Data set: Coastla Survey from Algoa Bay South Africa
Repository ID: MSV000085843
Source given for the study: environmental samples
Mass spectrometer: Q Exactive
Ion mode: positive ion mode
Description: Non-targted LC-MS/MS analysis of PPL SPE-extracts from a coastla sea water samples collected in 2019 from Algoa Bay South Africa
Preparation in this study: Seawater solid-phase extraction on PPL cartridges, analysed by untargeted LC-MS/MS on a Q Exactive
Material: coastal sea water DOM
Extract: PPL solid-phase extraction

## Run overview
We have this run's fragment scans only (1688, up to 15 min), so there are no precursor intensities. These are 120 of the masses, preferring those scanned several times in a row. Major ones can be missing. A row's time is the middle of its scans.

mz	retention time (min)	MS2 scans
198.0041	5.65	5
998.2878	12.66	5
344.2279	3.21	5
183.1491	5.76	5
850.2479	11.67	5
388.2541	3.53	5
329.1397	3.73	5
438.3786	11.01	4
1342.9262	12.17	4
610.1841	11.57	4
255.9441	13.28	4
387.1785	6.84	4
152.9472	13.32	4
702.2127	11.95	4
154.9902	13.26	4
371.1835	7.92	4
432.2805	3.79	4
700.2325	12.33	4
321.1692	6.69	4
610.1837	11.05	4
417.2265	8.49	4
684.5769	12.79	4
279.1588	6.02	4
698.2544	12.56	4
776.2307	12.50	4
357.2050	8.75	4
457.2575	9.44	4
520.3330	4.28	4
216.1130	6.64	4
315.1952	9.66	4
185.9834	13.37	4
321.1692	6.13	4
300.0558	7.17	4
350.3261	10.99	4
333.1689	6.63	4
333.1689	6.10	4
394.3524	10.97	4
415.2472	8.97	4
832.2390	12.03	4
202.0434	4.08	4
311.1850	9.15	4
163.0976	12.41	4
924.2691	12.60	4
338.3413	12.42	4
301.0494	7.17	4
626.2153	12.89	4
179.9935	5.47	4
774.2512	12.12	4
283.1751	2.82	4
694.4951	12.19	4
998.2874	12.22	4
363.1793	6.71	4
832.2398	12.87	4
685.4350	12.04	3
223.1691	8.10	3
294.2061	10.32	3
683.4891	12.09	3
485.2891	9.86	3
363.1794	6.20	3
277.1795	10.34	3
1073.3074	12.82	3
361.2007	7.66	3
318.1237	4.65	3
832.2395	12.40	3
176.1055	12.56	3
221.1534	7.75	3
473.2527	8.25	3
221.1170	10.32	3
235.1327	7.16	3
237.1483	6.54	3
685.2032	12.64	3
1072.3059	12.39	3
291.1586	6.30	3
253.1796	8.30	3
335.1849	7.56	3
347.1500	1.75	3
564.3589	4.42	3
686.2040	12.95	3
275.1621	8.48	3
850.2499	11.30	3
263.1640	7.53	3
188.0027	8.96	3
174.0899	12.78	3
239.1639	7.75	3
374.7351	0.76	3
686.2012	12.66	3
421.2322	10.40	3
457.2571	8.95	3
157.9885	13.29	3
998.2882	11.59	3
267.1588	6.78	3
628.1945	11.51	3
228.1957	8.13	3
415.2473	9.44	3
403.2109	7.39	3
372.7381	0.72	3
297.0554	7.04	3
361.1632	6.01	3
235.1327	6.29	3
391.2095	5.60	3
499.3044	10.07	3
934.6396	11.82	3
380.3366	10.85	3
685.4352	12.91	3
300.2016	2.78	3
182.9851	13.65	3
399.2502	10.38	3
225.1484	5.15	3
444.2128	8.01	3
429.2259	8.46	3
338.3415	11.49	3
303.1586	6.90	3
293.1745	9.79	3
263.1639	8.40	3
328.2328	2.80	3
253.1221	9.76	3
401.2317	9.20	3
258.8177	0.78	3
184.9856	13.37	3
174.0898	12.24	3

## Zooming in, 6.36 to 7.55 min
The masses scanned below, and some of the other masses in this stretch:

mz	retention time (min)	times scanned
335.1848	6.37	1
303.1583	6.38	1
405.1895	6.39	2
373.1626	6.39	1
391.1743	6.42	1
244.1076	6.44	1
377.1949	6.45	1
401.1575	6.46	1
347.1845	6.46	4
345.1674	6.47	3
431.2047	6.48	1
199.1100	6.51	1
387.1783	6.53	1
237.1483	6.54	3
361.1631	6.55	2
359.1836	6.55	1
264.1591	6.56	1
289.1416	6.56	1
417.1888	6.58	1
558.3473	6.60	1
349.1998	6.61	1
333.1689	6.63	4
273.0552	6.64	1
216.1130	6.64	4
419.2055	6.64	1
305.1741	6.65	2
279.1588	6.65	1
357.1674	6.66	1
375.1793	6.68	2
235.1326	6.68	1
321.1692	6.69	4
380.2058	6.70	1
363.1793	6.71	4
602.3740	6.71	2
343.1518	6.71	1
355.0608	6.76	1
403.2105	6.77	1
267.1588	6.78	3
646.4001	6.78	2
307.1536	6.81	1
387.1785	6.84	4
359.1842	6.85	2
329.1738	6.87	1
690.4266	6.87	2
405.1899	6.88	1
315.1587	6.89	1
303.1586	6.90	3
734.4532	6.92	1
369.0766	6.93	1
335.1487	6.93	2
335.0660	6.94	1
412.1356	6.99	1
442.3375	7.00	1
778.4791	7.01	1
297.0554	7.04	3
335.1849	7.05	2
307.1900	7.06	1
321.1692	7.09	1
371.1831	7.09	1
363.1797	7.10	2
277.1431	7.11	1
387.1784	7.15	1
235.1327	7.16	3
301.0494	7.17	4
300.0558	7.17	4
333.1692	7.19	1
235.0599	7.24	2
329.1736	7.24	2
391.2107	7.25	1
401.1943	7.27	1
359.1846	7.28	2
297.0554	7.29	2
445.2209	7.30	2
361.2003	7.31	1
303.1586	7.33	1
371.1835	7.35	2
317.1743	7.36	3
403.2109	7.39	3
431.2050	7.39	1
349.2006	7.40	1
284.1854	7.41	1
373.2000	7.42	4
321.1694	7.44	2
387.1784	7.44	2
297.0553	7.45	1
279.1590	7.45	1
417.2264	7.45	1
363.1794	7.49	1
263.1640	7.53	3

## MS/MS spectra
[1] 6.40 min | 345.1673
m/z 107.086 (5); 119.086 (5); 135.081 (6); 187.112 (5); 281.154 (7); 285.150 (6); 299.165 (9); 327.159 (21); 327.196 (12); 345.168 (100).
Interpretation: Losses from the precursor: H2O to 327.159. Small ions: 119.086 C9H11+, 107.086 C8H11+.

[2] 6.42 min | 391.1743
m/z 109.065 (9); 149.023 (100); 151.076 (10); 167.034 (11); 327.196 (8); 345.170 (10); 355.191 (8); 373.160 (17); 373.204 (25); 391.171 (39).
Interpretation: Ion C21H27O7+, likely [M+H]+ of C21H26O7; structure open.
Assigned peaks: 109.065 C7H9O+; 149.023 C8H5O3+; 151.076 C9H11O2+; 167.034 C8H7O4+; 345.170 C20H25O5+

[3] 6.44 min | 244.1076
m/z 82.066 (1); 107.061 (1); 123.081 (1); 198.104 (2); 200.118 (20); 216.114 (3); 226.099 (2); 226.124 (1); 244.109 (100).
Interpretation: Tentatively 4-[(4,6-dimethylpyrimidin-2-yl)amino]benzoic acid, Cc1cc(C)nc(Nc2ccc(C(=O)O)cc2)n1 (C13H13N3O2, [M+H]+).
Possible structures for C13H13N3O2 [M+H]+ (probability): 4-[(4,6-dimethylpyrimidin-2-yl)amino]benzoic acid, Cc1cc(C)nc(Nc2ccc(C(=O)O)cc2)n1 50%; not listed 50%
Assigned peaks: 107.061 C6H7N2+; 198.104 C12H12N3+; 200.118 C12H14N3+; 216.114 C12H14N3O+; 226.099 C13H12N3O+; 244.109 precursor

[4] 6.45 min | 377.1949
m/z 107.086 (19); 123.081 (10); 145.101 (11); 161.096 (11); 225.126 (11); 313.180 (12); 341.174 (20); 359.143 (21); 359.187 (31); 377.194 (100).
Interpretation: Losses from the precursor: H2O to 359.187, CH2O2 + H2O to 313.180. Small ions: 123.081 C8H11O+, 107.086 C8H11+.

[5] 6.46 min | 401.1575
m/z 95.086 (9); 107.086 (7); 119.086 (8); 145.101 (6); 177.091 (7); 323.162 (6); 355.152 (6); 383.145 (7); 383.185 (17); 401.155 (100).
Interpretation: Small ions: 119.086 C9H11+, 107.086 C8H11+, 95.086 C7H11+.

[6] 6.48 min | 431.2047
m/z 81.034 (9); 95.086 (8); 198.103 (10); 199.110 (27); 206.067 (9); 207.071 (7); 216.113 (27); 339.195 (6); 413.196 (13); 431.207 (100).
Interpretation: Ion formula probably C24H31O7+. Possibly formed in the source.

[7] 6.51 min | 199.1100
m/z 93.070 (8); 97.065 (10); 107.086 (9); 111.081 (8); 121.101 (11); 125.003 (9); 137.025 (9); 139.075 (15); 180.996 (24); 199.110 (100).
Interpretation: Small ions: 121.101 C9H13+, 111.081 C7H11O+, 107.086 C8H11+, 97.065 C6H9O+, 93.070 C7H9+.

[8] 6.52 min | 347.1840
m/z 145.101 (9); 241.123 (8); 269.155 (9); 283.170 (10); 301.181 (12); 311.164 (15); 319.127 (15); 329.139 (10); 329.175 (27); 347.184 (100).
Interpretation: Losses from the precursor: H2O to 329.175, 2 H2O to 311.164, CH2O2 to 301.181, CH2O2 + H2O to 283.170.

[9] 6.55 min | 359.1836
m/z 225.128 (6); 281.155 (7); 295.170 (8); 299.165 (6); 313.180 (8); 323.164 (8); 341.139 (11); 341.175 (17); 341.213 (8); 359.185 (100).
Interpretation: Ion formula probably C21H27O5+. A better scan would help confirm this.
Assigned peaks: 225.128 C16H17O+; 281.155 C19H21O2+; 295.170 C20H23O2+; 299.165 C19H23O3+; 313.180 C20H25O3+; 323.164 C21H23O3+; 341.175 C21H25O4+; 359.185 precursor

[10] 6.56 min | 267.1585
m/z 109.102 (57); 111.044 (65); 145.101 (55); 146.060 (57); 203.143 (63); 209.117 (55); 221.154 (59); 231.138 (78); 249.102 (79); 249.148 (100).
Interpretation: Composition C15H23O4+; not identified further.
Possible structures (probability): CC1=COC2OC3(C)CCC4C(C)CCC1C24OO3 as [M+H]+ 7%; Dihydroartemisinin, CC1CCC2C(C)C(O)OC3OC4(C)CCC1C32OO4 as [M+H-H2O]+ 7%; Deoxyartemisinin, CC1CCC2C(C)C(=O)OC3OC4(C)CCC1C32O4 as [M+H]+ 6%; CCC12CCC3C(C)CCC4CC(=O)OC(O1)C43O2 as [M+H]+ 4%; not listed 76%
Assigned peaks: 109.102 C8H13+; 111.044 C6H7O2+; 203.143 C14H19O+; 221.154 C14H21O2+; 231.138 C15H19O2+

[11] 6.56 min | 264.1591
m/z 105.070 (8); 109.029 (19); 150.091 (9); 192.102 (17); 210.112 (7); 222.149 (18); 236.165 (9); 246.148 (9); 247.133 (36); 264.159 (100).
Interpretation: Ion C15H22NO3+, likely [M+H]+ of C15H21NO3; structure open.
Assigned peaks: 105.070 C8H9+; 109.029 C6H5O2+; 150.091 C9H12NO+; 192.102 C11H14NO2+; 222.149 C13H20NO2+; 236.165 C14H22NO2+; 247.133 C15H19O3+; 264.159 precursor

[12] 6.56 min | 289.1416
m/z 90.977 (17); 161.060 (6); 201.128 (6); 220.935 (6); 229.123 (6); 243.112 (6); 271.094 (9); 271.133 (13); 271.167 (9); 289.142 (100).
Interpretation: Ion formula probably C15H22NaO4+. Another ion of the same compound would help confirm this.

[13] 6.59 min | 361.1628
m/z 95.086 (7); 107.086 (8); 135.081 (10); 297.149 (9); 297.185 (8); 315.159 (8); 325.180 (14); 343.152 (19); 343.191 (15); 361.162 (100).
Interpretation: Losses from the precursor: CH2O2 to 315.159, CH2O2 + H2O to 297.149. Small ions: 107.086 C8H11+, 95.086 C7H11+.

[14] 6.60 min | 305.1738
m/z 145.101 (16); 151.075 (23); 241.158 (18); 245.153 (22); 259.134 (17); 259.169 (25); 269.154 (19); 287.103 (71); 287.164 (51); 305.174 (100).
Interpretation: Composition C18H25O4+; not identified further.
Assigned peaks: 151.075 C9H11O2+; 241.158 C17H21O+; 259.134 C16H19O3+; 259.169 C17H23O2+; 269.154 C18H21O2+; 287.164 C18H23O3+; 305.174 precursor

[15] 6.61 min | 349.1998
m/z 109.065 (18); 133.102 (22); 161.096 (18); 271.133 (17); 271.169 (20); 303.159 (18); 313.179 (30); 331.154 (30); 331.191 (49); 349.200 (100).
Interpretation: Ion formula probably C20H29O5+.
Assigned peaks: 109.065 C7H9O+; 161.096 C11H13O+; 271.133 C17H19O3+; 271.169 C18H23O2+; 303.159 C18H23O4+; 331.191 C20H27O4+; 349.200 precursor

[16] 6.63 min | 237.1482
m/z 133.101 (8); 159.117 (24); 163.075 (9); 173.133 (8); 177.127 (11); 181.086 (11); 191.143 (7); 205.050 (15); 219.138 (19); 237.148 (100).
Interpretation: Ion C14H21O3+, likely [M+H]+ of C14H20O3; structure open.
Assigned peaks: 159.117 C12H15+; 163.075 C10H11O2+; 173.133 C13H17+; 177.127 C12H17O+; 181.086 C10H13O3+; 191.143 C13H19O+; 219.138 C14H19O2+; 237.148 precursor

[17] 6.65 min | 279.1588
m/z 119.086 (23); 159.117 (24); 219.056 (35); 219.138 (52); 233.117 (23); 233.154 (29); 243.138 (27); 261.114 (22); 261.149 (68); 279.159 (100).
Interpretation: Ion C16H23O4+, likely [M+H]+ of C16H22O4; structure open.
Assigned peaks: 119.086 C9H11+; 159.117 C12H15+; 219.138 C14H19O2+; 233.117 C14H17O3+; 233.154 C15H21O2+; 261.149 C16H21O3+; 279.159 precursor

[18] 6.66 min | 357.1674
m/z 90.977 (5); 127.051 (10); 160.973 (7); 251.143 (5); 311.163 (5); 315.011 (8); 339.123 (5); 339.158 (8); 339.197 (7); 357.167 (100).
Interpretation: Ion formula probably C19H26NaO5+.
Assigned peaks: 251.143 C18H19O+; 311.163 C18H24NaO3+; 339.158 C19H24NaO4+; 357.167 precursor

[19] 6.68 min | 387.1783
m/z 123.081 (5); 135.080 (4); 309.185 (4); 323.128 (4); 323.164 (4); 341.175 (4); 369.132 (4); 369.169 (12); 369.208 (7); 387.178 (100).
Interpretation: Ion formula probably C20H28NaO6+.
Assigned peaks: 123.081 C8H11O+; 309.185 C19H26NaO2+; 369.169 C20H26NaO5+; 387.178 precursor

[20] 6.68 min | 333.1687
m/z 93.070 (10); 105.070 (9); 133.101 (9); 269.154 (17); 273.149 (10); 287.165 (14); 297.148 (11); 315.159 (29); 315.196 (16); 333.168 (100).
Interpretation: Losses from the precursor: H2O to 315.159, 2 H2O to 297.148, CH2O2 to 287.165, CH2O2 + H2O to 269.154. Small ions: 105.070 C8H9+, 93.070 C7H9+.

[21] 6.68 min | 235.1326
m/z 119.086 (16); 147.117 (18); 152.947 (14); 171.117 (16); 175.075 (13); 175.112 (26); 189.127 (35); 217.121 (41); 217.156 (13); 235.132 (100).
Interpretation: Losses from the precursor: CH2O2 to 189.127, C2H4O2 to 175.112, CH2O2 + H2O to 171.117. Small ions: 147.117 C11H15+, 119.086 C9H11+.

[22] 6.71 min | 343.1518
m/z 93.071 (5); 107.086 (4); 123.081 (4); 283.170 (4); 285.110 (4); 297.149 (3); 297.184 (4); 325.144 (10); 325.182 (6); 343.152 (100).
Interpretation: Ion formula probably C18H24NaO5+.
Assigned peaks: 93.071 C7H9+; 107.086 C8H11+; 123.081 C8H11O+; 285.110 C15H18NaO4+; 343.152 precursor

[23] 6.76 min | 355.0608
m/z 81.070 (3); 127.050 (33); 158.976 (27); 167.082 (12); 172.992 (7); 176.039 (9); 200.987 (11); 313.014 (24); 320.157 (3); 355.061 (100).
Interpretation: Ion C16H17Cl2N2O3+, likely [M+H]+ of C16H16Cl2N2O3; structure open. Likely class: Benzene and substituted derivatives.
Assigned peaks: 81.070 C6H9+; 127.050 C5H7N2O2+; 158.976 C7H5Cl2+; 167.082 C8H11N2O2+; 172.992 C8H7Cl2+; 176.039 C11H9Cl+•; 200.987 C9H7Cl2O+; 313.014 C13H11Cl2N2O3+; 355.061 precursor

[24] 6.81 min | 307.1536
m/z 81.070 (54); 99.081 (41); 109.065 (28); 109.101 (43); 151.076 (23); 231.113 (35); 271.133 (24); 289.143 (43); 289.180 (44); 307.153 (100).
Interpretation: Losses from the precursor: H2O to 289.143, 2 H2O to 271.133. Small ions: 109.101 C8H13+, 109.065 C7H9O+, 99.081 C6H11O+, 81.070 C6H9+.

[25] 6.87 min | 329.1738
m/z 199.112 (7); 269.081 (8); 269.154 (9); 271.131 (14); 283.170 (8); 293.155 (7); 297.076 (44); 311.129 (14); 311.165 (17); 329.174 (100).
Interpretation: Losses from the precursor: H2O to 311.165, 2 H2O to 293.155, CH2O2 to 283.170, C2H4O2 to 269.154.

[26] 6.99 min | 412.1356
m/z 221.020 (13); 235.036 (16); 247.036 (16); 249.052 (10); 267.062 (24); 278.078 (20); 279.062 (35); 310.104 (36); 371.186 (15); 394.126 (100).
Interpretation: Losses from the precursor: H2O to 394.126. Ranked ion formulas (unconfirmed): C17H22N3O9+ 0.38.

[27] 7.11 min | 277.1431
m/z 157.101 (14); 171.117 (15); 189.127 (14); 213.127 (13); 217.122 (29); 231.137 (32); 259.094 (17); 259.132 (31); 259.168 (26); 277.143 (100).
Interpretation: Composition C16H21O4+; not identified further.
Assigned peaks: 157.101 C12H13+; 171.117 C13H15+; 189.127 C13H17O+; 213.127 C15H17O+; 277.143 precursor

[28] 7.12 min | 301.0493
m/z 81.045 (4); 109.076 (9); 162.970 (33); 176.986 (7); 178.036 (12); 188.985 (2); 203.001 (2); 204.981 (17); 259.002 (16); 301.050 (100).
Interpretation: Losses from the precursor: C3H6 to 259.002. Small ions: 109.076 C6H9N2+, 81.045 C4H5N2+. Ranked ion formulas (unconfirmed): C11H13N2O6S+ 0.25.

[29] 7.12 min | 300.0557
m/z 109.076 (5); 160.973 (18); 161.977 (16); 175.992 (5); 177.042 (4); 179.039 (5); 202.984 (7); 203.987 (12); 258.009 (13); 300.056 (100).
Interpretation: Losses from the precursor: C3H6 to 258.009.

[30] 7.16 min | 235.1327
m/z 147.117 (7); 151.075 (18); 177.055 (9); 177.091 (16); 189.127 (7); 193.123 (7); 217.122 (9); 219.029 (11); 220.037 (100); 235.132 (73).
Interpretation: Composition C14H19O3+; not identified further.

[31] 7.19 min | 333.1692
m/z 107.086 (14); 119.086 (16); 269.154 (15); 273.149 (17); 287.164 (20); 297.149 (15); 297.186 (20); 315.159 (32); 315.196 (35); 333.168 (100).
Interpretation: Losses from the precursor: H2O to 315.159, CH2O2 to 287.164, C2H4O2 to 273.149, CH2O2 + H2O to 269.154. Small ions: 119.086 C9H11+, 107.086 C8H11+.

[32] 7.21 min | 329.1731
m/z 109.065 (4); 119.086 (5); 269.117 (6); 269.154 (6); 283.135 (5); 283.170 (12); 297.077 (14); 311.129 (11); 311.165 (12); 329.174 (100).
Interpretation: Composition C20H25O4+; not identified further. A better scan would help confirm this.
Assigned peaks: 109.065 C7H9O+; 119.086 C9H11+; 269.117 C17H17O3+; 269.154 C18H21O2+; 283.170 C19H23O2+; 311.165 C20H23O3+; 329.174 precursor

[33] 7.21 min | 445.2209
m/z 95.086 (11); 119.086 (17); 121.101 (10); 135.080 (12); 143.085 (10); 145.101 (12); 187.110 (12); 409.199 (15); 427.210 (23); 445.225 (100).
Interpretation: Ion formula probably C25H33O7+.
Assigned peaks: 95.086 C7H11+; 119.086 C9H11+; 121.101 C9H13+; 143.085 C11H11+; 445.225 precursor

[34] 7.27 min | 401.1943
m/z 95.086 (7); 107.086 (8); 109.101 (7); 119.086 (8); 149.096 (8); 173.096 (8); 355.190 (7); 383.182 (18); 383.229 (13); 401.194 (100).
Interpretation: Losses from the precursor: CH2O2 to 355.190. Small ions: 119.086 C9H11+, 109.101 C8H13+, 107.086 C8H11+, 95.086 C7H11+.

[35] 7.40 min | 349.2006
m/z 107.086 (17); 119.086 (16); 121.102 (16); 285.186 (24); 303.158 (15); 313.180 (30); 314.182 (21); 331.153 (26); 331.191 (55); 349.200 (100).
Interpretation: Ion C20H29O5+, likely [M+H]+ of C20H28O5; structure open.
Assigned peaks: 107.086 C8H11+; 119.086 C9H11+; 121.102 C9H13+; 285.186 C19H25O2+; 313.180 C20H25O3+; 331.191 C20H27O4+; 349.200 precursor

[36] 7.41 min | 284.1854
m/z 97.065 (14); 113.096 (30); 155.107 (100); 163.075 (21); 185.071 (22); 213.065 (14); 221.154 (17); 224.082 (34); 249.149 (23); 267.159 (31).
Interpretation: Ion C15H26NO4+, likely [M+NH4]+ of C15H22O4; structure open.
Assigned peaks: 97.065 C6H9O+; 113.096 C7H13O+; 155.107 C9H15O2+; 221.154 C14H21O2+; 249.149 C15H21O3+; 267.159 C15H23O4+

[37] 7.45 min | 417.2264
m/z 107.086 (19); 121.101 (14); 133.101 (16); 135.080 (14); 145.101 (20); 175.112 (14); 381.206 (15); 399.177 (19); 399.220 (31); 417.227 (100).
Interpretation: Composition C24H33O6+; not identified further.
Assigned peaks: 107.086 C8H11+; 121.101 C9H13+; 175.112 C12H15O+; 417.227 precursor

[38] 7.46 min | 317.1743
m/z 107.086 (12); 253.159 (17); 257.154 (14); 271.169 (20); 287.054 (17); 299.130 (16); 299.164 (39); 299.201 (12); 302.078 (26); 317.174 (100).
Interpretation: Composition C19H25O4+; not identified further.
Assigned peaks: 107.086 C8H11+; 253.159 C18H21O+; 257.154 C17H21O2+; 271.169 C18H23O2+; 299.164 C19H23O3+; 317.174 precursor

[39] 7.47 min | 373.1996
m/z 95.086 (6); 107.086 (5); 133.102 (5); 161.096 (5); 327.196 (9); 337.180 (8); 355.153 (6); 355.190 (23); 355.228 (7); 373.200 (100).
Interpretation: Ion formula probably C22H29O5+.
Assigned peaks: 95.086 C7H11+; 107.086 C8H11+; 161.096 C11H13O+; 327.196 C21H27O3+; 337.180 C22H25O3+; 355.190 C22H27O4+; 373.200 precursor

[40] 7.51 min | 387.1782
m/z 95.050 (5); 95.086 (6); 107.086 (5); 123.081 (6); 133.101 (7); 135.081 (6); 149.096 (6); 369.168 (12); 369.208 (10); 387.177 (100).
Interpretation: Ion formula probably C20H28NaO6+.
Assigned peaks: 95.050 C6H7O+; 95.086 C7H11+; 107.086 C8H11+; 123.081 C8H11O+; 149.096 C10H13O+; 369.168 C20H26NaO5+; 387.177 precursor

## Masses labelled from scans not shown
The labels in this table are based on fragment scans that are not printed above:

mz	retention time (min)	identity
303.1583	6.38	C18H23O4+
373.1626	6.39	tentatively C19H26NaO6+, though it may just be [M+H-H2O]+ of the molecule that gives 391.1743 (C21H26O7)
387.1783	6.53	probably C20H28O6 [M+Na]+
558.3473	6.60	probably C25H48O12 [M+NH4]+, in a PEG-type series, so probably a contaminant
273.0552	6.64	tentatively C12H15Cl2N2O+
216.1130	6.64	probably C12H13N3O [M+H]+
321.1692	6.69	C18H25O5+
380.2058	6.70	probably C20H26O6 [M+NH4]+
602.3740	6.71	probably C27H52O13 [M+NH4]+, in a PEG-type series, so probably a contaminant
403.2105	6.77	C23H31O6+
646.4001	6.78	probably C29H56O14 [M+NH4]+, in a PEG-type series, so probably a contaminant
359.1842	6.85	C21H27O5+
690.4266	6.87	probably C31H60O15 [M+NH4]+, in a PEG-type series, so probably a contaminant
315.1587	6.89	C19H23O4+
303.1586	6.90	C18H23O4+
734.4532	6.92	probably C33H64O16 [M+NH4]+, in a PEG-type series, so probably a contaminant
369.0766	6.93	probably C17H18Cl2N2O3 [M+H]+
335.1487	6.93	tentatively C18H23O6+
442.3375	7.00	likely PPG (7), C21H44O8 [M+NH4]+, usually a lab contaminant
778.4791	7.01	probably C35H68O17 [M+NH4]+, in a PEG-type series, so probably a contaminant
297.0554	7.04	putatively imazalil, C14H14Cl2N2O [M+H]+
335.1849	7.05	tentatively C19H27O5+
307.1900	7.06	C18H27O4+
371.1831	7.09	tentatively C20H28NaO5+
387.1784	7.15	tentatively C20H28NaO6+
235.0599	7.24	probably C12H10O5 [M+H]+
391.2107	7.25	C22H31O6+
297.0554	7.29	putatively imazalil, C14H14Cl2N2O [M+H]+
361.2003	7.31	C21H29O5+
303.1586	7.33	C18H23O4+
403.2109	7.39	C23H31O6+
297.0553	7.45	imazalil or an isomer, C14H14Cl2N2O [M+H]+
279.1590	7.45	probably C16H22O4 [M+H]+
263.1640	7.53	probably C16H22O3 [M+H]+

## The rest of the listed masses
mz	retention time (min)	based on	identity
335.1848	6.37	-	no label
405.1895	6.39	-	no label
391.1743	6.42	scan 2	probably C21H26O7 [M+H]+
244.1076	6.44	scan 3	tentatively 4-[(4,6-dimethylpyrimidin-2-yl)amino]benzoic acid, C13H13N3O2 [M+H]+
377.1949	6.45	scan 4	no label
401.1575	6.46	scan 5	no label
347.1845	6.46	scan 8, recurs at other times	no label (perhaps background, or a peak's tail)
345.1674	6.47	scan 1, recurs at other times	no label (perhaps background, or a peak's tail)
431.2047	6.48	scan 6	tentatively C24H31O7+
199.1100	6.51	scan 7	no label
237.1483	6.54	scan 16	probably C14H20O3 [M+H]+
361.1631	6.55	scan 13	no label
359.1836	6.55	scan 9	tentatively C21H27O5+
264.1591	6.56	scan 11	probably C15H21NO3 [M+H]+
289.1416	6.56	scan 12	tentatively C15H22NaO4+
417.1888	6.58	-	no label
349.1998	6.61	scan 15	tentatively C20H29O5+
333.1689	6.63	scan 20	no label
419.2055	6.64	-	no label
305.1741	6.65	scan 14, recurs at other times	C18H25O4+ (perhaps background, or a peak's tail)
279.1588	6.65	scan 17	probably C16H22O4 [M+H]+
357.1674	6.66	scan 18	tentatively C19H26NaO5+
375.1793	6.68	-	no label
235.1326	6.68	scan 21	no label
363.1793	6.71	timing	probably [M+H]+ of the molecule that gives 380.2058 (C20H26O6)
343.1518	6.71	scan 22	tentatively C18H24NaO5+
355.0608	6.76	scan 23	probably C16H16Cl2N2O3 [M+H]+
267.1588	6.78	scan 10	C15H23O4+
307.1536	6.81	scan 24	no label
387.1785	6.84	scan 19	tentatively C20H28NaO6+
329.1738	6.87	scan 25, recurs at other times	no label (perhaps background, or a peak's tail)
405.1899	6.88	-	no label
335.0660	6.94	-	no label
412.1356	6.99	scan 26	no label
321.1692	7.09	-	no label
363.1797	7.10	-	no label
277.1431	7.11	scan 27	C16H21O4+
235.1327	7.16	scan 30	probably C14H19O3+
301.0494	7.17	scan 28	no label
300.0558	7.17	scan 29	no label
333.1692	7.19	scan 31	no label
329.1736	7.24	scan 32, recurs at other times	probably C20H25O4+ (perhaps background, or a peak's tail)
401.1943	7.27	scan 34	no label
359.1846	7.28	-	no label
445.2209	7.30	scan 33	tentatively C25H33O7+
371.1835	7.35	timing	probably [M+Na]+ of the molecule that gives 349.2006 (C20H28O5)
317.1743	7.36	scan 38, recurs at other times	C19H25O4+ (perhaps background, or a peak's tail)
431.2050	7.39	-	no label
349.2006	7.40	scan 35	probably C20H28O5 [M+H]+
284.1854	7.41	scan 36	probably C15H22O4 [M+NH4]+
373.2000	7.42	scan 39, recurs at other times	tentatively C22H29O5+ (perhaps background, or a peak's tail)
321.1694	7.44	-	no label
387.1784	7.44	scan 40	tentatively C20H28NaO6+
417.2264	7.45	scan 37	C24H33O6+
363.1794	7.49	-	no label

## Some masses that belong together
- At 6.70 min, 2 masses probably come from one molecule, C20H26O6: 380.2058 [M+NH4]+ and 363.1793 [M+H]+.
- At 7.40 min, 2 masses probably come from one molecule, C20H28O5: 349.2006 [M+H]+ and 371.1835 [M+Na]+.